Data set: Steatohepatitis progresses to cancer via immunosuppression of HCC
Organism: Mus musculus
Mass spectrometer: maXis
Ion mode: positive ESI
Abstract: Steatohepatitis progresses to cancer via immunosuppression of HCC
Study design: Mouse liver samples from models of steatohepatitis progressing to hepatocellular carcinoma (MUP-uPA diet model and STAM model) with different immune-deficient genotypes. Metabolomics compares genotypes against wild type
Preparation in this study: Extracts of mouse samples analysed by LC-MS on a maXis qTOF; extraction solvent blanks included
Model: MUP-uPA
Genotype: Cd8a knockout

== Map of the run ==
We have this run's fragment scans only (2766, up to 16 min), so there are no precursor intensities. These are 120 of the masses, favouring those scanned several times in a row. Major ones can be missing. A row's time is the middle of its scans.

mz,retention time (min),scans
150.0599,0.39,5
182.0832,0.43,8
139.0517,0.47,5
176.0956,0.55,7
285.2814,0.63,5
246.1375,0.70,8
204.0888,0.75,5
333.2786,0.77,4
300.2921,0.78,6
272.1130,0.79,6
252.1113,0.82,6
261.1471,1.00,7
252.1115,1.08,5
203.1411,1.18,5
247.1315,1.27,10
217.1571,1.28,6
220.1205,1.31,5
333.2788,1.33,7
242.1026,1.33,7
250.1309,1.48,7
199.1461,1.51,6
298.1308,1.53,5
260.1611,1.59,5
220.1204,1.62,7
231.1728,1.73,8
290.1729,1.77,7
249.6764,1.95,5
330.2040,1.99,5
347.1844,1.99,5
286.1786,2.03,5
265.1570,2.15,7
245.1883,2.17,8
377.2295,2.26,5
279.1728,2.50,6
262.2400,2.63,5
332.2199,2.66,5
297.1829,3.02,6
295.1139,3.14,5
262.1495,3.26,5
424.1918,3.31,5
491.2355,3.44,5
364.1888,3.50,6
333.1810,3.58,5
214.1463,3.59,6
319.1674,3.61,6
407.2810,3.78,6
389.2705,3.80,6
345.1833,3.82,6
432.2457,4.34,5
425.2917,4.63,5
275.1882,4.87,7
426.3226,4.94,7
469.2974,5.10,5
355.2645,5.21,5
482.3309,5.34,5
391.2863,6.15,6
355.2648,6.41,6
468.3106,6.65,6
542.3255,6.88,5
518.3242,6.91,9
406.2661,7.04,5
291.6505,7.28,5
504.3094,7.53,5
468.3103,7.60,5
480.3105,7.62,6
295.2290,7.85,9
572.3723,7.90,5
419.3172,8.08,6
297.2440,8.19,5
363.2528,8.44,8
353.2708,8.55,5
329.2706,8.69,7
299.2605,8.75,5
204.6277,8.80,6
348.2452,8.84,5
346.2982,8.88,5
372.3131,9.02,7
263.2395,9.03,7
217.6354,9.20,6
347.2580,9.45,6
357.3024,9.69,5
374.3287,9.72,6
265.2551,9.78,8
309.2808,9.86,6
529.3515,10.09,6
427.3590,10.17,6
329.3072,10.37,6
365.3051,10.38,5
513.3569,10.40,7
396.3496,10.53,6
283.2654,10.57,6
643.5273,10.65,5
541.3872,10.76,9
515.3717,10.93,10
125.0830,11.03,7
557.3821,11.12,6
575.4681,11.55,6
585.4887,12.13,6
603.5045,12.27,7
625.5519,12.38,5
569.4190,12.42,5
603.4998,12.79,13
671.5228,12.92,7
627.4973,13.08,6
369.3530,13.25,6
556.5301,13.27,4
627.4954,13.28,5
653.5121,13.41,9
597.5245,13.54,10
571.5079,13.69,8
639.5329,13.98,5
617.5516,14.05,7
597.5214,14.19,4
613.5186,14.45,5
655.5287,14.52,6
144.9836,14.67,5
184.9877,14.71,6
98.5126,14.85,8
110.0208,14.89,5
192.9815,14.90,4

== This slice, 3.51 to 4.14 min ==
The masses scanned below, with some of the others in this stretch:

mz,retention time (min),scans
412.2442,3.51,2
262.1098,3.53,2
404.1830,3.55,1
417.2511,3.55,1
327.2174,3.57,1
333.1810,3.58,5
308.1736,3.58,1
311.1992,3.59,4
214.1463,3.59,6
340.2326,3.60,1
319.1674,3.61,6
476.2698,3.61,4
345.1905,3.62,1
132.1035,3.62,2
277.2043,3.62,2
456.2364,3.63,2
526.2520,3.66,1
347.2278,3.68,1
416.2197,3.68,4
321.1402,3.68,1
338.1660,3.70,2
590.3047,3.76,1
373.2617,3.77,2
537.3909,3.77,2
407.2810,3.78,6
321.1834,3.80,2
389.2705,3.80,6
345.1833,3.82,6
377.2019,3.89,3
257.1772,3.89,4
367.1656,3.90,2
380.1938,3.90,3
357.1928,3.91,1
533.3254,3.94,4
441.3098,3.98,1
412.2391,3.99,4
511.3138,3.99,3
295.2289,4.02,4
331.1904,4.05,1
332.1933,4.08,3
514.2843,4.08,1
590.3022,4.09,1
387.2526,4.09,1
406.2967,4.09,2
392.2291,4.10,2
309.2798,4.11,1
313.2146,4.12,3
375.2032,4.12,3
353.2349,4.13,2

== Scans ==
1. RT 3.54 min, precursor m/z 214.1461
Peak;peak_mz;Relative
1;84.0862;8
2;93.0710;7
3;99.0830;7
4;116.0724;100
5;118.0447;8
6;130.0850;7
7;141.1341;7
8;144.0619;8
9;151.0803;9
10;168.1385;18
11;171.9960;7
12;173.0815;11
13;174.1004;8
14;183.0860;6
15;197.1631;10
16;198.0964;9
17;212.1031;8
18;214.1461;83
Likely formula C11H19NO3 ([M+H]+, ion C11H20NO3+). Class: Carboxylic acids and derivatives.
Peak formulas, by exact mass:
  m/z 214.1461 precursor
  m/z 168.1385 C10H18NO+
  m/z 116.0724 C5H10NO2+
  m/z 99.0830 C6H11O+
  m/z 93.0710 C7H9+

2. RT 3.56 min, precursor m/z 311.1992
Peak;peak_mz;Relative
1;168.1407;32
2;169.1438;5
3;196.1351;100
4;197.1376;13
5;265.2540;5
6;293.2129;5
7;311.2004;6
Likely formula C16H26N2O4 ([M+H]+, ion C16H27N2O4+).
Peak formulas, by exact mass:
  m/z 311.2004 precursor
  m/z 196.1351 C11H18NO2+
  m/z 168.1407 C10H18NO+
Structure candidates for C16H26N2O4 [M+H]+, most likely first:
  0.13 CC(C)(C)CC(=O)N1CCCC1C(=O)N1CCC(C(=O)O)C1
  0.06 CCCCCC(=O)N1CCCC1C(=O)N1CCCC1C(=O)O (in silico)
  0.81 none of these

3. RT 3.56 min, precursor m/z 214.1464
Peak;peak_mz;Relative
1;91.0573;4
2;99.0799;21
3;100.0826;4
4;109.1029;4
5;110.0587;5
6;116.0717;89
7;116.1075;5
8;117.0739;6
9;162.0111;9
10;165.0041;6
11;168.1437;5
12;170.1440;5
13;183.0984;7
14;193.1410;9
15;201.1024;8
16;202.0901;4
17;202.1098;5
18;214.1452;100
Likely formula C11H19NO3 ([M+H]+, ion C11H20NO3+).
Peak formulas, by exact mass:
  m/z 214.1452 precursor
  m/z 116.1075 C6H14NO+
  m/z 116.0717 C5H10NO2+
  m/z 109.1029 C8H13+
  m/z 99.0799 C6H11O+

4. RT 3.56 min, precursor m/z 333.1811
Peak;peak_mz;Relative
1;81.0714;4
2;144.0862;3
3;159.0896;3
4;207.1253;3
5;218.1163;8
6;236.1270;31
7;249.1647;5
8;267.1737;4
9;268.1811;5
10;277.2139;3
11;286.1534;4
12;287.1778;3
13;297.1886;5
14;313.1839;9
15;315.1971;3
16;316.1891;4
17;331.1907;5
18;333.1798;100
Comes out with scan 2, and the two masses fit one molecule, C16H26N2O4, as [M+H]+ there and [M+Na]+ here. The ion is then C16H26N2NaO4+.
Peak formulas, by exact mass:
  m/z 333.1798 precursor
  m/z 287.1778 C15H24N2NaO2+
  m/z 267.1737 C14H23N2O3+
  m/z 236.1270 C11H19NNaO3+
  m/z 218.1163 C11H17NNaO2+
  m/z 159.0896 C8H12N2Na+
  m/z 81.0714 C6H9+

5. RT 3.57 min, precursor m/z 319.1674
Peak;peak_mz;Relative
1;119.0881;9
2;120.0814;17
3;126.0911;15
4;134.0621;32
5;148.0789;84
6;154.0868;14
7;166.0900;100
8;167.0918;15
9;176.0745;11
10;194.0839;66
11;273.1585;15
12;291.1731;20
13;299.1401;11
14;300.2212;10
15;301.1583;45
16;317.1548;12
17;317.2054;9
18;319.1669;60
Likely formula C17H22N2O4 ([M+H]+, ion C17H23N2O4+).

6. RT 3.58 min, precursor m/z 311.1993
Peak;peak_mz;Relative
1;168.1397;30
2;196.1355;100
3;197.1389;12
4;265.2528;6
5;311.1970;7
Likely formula C16H26N2O4 ([M+H]+, ion C16H27N2O4+). Class: Carboxylic acids and derivatives.
Peak formulas, by exact mass:
  m/z 311.1970 precursor
  m/z 196.1355 C11H18NO2+
  m/z 168.1397 C10H18NO+
Structure candidates for C16H26N2O4 [M+H]+, most likely first:
  0.13 CC(C)(C)CC(=O)N1CCCC1C(=O)N1CCC(C(=O)O)C1
  0.06 CCCCCC(=O)N1CCCC1C(=O)N1CCCC1C(=O)O (in silico)
  0.81 none of these

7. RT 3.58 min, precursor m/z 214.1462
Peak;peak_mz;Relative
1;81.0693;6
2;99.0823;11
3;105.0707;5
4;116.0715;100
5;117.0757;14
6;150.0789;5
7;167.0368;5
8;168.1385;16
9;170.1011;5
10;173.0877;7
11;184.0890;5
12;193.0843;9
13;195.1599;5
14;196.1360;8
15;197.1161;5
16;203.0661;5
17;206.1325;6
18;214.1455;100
Likely formula C11H19NO3 ([M+H]+, ion C11H20NO3+). Class: Carboxylic acids and derivatives.
Peak formulas, by exact mass:
  m/z 214.1455 precursor
  m/z 196.1360 C11H18NO2+
  m/z 168.1385 C10H18NO+
  m/z 116.0715 C5H10NO2+
  m/z 105.0707 C8H9+
  m/z 99.0823 C6H11O+
  m/z 81.0693 C6H9+

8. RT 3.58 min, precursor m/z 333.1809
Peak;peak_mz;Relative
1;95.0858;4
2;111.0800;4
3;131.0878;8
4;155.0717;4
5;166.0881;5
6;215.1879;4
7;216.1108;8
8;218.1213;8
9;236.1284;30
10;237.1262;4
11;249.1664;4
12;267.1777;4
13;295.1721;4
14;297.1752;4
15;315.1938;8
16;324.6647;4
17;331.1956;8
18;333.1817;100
Elutes with scan 2, and together they fit one molecule, C16H26N2O4, as [M+H]+ there and [M+Na]+ here. So this ion is probably C16H26N2NaO4+.
Peak formulas, by exact mass:
  m/z 333.1817 precursor
  m/z 218.1213 C13H16NO2+
  m/z 166.0881 C9H12NO2+
  m/z 155.0717 C8H11O3+
  m/z 131.0878 C10H11+

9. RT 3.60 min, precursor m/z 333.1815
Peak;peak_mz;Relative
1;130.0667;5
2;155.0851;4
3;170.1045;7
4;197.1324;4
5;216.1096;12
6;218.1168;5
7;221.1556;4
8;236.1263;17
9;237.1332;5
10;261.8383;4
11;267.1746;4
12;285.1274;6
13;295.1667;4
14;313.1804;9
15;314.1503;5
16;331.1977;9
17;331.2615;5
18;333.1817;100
Appears at about the same time as scan 2, and the two masses fit one molecule, C16H26N2O4, as [M+H]+ there and [M+Na]+ here. That would make the ion C16H26N2NaO4+.
Peak formulas, by exact mass:
  m/z 333.1817 precursor
  m/z 267.1746 C14H23N2O3+
  m/z 236.1263 C11H19NNaO3+
  m/z 221.1556 C14H21O2+
  m/z 130.0667 C9H8N+

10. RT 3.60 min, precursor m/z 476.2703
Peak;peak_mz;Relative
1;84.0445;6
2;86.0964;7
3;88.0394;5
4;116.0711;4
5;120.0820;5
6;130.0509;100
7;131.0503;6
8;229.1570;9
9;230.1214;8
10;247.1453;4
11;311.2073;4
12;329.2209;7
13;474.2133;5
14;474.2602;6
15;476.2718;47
By mass alone: 88.0394 C3H6NO2+, 86.0964 C5H12N+. Formula: undetermined. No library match.

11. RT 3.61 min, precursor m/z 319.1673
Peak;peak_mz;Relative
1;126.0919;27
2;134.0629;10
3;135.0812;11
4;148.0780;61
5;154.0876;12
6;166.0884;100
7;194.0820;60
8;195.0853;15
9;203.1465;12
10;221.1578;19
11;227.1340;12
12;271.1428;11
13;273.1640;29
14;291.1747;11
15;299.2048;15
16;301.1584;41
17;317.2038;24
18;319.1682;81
Likely formula C17H22N2O4 ([M+H]+, ion C17H23N2O4+).
Peak formulas, by exact mass:
  m/z 319.1682 precursor
  m/z 301.1584 C17H21N2O3+
  m/z 291.1747 C16H23N2O3+
  m/z 273.1640 C16H21N2O2+
  m/z 221.1578 C14H21O2+
  m/z 203.1465 C14H19O+
  m/z 194.0820 C10H12NO3+
  m/z 166.0884 C9H12NO2+
  m/z 154.0876 C8H12NO2+
  m/z 148.0780 C9H10NO+
  m/z 135.0812 C9H11O+
  m/z 134.0629 C8H8NO+
  m/z 126.0919 C7H12NO+

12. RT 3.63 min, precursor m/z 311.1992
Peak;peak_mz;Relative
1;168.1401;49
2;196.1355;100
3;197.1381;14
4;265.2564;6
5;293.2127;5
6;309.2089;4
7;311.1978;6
Likely formula C16H26N2O4 ([M+H]+, ion C16H27N2O4+). Class: Carboxylic acids and derivatives.
Peak formulas, by exact mass:
  m/z 311.1978 precursor
  m/z 196.1355 C11H18NO2+
  m/z 168.1401 C10H18NO+
Structure candidates for C16H26N2O4 [M+H]+, most likely first:
  0.13 CC(C)(C)CC(=O)N1CCCC1C(=O)N1CCC(C(=O)O)C1
  0.06 CCCCCC(=O)N1CCCC1C(=O)N1CCCC1C(=O)O (in silico)
  0.81 none of these

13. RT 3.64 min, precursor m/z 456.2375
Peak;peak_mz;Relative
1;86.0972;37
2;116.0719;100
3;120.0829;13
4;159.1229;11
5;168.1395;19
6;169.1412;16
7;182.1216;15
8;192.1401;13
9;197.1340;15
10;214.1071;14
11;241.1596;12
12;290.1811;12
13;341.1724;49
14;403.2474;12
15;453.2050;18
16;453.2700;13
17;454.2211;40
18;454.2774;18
By mass alone: 116.0719 C5H10NO2+, 86.0972 C5H12N+. Formula: undetermined. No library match.

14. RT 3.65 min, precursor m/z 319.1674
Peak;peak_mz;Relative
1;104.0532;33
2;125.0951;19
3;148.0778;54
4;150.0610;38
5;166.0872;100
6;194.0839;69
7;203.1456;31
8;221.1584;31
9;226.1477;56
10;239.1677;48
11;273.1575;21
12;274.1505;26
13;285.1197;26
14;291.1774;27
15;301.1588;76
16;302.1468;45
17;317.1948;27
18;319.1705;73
Likely formula C17H22N2O4 ([M+H]+, ion C17H23N2O4+). This scan alone may not settle the call.
Peak formulas, by exact mass:
  m/z 319.1705 precursor
  m/z 301.1588 C17H21N2O3+
  m/z 203.1456 C14H19O+
  m/z 194.0839 C10H12NO3+
  m/z 166.0872 C9H12NO2+
  m/z 148.0778 C9H10NO+
Structure candidates for C17H22N2O4 [M+H]+, most likely first:
  0.10 CCc1c(Cc2[nH]c(C(=O)O)c(C)c2CC)[nH]c(C(=O)O)c1C
  0.90 none of these

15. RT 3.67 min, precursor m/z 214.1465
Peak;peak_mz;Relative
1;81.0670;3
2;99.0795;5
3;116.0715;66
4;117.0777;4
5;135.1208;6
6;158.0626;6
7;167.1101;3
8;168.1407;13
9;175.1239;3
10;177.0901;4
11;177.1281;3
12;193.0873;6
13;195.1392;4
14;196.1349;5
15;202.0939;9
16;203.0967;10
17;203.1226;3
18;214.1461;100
Ion formula probably C11H20NO3+.
Peak formulas, by exact mass:
  m/z 214.1461 precursor
  m/z 196.1349 C11H18NO2+
  m/z 168.1407 C10H18NO+
  m/z 116.0715 C5H10NO2+
  m/z 99.0795 C6H11O+

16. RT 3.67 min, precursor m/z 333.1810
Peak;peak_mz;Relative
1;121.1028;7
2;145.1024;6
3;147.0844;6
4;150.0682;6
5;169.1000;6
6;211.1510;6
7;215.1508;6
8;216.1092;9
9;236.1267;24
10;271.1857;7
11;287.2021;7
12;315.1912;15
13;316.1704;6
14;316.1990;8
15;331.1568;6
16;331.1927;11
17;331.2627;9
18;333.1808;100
Elutes with scan 2, and the two masses fit one molecule, C16H26N2O4, as [M+H]+ there and [M+Na]+ here. The ion is then C16H26N2NaO4+.

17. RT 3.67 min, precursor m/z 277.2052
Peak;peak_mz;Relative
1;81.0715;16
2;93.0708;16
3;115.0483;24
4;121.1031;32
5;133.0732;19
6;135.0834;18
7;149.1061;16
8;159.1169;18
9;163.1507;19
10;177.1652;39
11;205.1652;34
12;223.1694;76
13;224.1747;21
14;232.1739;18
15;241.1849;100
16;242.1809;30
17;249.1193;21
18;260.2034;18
Ion formula probably C14H29O5+. This scan alone may not settle the call. Much of the strong signal is not assigned to this ion.

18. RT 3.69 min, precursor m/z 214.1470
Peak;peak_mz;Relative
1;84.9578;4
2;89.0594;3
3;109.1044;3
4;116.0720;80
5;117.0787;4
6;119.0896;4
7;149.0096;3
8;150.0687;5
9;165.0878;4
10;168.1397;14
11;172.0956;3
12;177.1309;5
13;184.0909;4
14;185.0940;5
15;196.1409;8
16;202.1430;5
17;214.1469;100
Likely formula C11H19NO3 ([M+H]+, ion C11H20NO3+). This scan alone may not settle the call.
Peak formulas, by exact mass:
  m/z 214.1469 precursor
  m/z 168.1397 C10H18NO+
  m/z 116.0720 C5H10NO2+

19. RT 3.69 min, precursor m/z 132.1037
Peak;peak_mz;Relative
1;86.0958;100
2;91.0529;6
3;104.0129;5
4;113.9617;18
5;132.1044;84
Likely formula C6H13NO2 ([M+H]+, ion C6H14NO2+). Class: Carboxylic acids and derivatives.
Peak formulas, by exact mass:
  m/z 132.1044 precursor
  m/z 86.0958 C5H12N+
Structure candidates for C6H13NO2 [M+H]+, most likely first:
  0.36 Leucine, CC(C)CC(N)C(=O)O
  0.64 none of these

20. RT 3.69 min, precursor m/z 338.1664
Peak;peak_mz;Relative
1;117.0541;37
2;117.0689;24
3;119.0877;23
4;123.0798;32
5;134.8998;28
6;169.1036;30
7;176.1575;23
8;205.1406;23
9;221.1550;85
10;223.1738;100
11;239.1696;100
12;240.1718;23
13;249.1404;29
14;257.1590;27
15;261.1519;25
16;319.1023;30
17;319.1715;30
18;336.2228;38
By mass alone: 117.0541 C5H9O3+. Formula: undetermined. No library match.

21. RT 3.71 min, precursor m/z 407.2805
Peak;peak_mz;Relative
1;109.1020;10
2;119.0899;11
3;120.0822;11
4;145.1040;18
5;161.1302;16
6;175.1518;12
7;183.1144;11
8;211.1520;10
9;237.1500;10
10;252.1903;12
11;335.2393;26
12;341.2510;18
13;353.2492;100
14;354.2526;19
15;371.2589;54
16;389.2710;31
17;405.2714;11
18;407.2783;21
Mass differences fit H2O to 389.2710, 2 H2O to 371.2589, 3 H2O to 353.2492. Formula: undetermined. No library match. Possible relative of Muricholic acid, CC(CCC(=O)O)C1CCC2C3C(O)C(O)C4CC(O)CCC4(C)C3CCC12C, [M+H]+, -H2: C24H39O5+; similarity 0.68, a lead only.

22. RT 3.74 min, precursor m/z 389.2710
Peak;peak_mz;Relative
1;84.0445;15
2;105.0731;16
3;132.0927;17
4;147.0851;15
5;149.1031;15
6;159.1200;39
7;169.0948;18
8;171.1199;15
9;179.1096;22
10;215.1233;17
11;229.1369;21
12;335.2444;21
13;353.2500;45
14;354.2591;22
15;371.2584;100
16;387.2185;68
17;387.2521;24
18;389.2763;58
Ion formula probably C24H37O4+.

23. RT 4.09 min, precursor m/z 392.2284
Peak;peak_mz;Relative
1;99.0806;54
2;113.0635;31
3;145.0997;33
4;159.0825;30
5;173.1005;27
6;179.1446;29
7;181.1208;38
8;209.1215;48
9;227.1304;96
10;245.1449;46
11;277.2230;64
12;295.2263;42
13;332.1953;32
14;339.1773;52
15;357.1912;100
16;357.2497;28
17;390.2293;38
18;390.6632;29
Ion formula probably C18H34NO8+. Another ion of the same compound would help confirm this.

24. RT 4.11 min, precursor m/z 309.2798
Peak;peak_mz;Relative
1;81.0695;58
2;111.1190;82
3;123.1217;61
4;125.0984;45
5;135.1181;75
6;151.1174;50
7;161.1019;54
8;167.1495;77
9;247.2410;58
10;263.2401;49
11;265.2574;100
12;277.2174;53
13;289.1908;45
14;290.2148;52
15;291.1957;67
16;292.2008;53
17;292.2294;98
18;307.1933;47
Ion formula probably C20H37O2+. Much of the strong signal is not assigned to this ion.

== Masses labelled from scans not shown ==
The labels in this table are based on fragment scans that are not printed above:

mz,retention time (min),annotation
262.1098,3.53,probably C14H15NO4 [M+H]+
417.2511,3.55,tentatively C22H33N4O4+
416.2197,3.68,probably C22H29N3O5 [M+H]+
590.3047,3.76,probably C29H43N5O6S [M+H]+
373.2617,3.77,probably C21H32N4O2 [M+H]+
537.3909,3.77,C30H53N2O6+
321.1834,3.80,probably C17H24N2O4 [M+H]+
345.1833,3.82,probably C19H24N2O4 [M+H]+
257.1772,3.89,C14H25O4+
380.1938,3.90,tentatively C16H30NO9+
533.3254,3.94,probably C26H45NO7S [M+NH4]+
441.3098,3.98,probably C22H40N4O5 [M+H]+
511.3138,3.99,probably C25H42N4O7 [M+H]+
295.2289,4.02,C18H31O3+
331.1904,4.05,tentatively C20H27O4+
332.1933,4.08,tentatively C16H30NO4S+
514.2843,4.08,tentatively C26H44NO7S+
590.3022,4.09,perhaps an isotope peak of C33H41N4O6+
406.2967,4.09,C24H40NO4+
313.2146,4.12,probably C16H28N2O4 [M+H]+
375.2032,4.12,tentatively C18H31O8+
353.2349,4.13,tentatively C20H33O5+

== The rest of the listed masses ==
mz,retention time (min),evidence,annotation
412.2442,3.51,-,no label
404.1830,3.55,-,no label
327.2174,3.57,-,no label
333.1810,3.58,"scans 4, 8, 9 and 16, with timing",probably [M+Na]+ of the molecule that gives 311.1992 (C16H26N2O4)
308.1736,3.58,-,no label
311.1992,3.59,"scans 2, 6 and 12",probably C16H26N2O4 [M+H]+
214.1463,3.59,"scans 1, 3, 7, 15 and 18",probably C11H19NO3 [M+H]+
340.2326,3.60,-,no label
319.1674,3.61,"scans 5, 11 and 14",probably C17H22N2O4 [M+H]+
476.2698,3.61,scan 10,no label
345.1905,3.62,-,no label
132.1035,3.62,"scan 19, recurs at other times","probably C6H13NO2 [M+H]+ (perhaps background, or a peak's tail)"
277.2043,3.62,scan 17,tentatively C14H29O5+ (the spectrum may be mixed)
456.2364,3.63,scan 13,no label
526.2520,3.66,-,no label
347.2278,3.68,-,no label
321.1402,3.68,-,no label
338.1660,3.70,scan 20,no label
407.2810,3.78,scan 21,no label
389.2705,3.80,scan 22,tentatively C24H37O4+
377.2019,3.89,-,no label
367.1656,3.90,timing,probably [M+Na]+ of the molecule that gives 345.1833 (C19H24N2O4)
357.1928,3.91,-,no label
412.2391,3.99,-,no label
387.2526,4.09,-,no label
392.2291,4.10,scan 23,tentatively C18H34NO8+
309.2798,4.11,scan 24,tentatively C20H37O2+ (the spectrum may be mixed)

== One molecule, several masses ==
- At 3.59 min, 2 masses probably come from one molecule, C16H26N2O4: 311.1992 [M+H]+ and 333.1810 [M+Na]+.
- At 3.82 min, 2 masses probably come from one molecule, C19H24N2O4: 345.1833 [M+H]+ and 367.1656 [M+Na]+.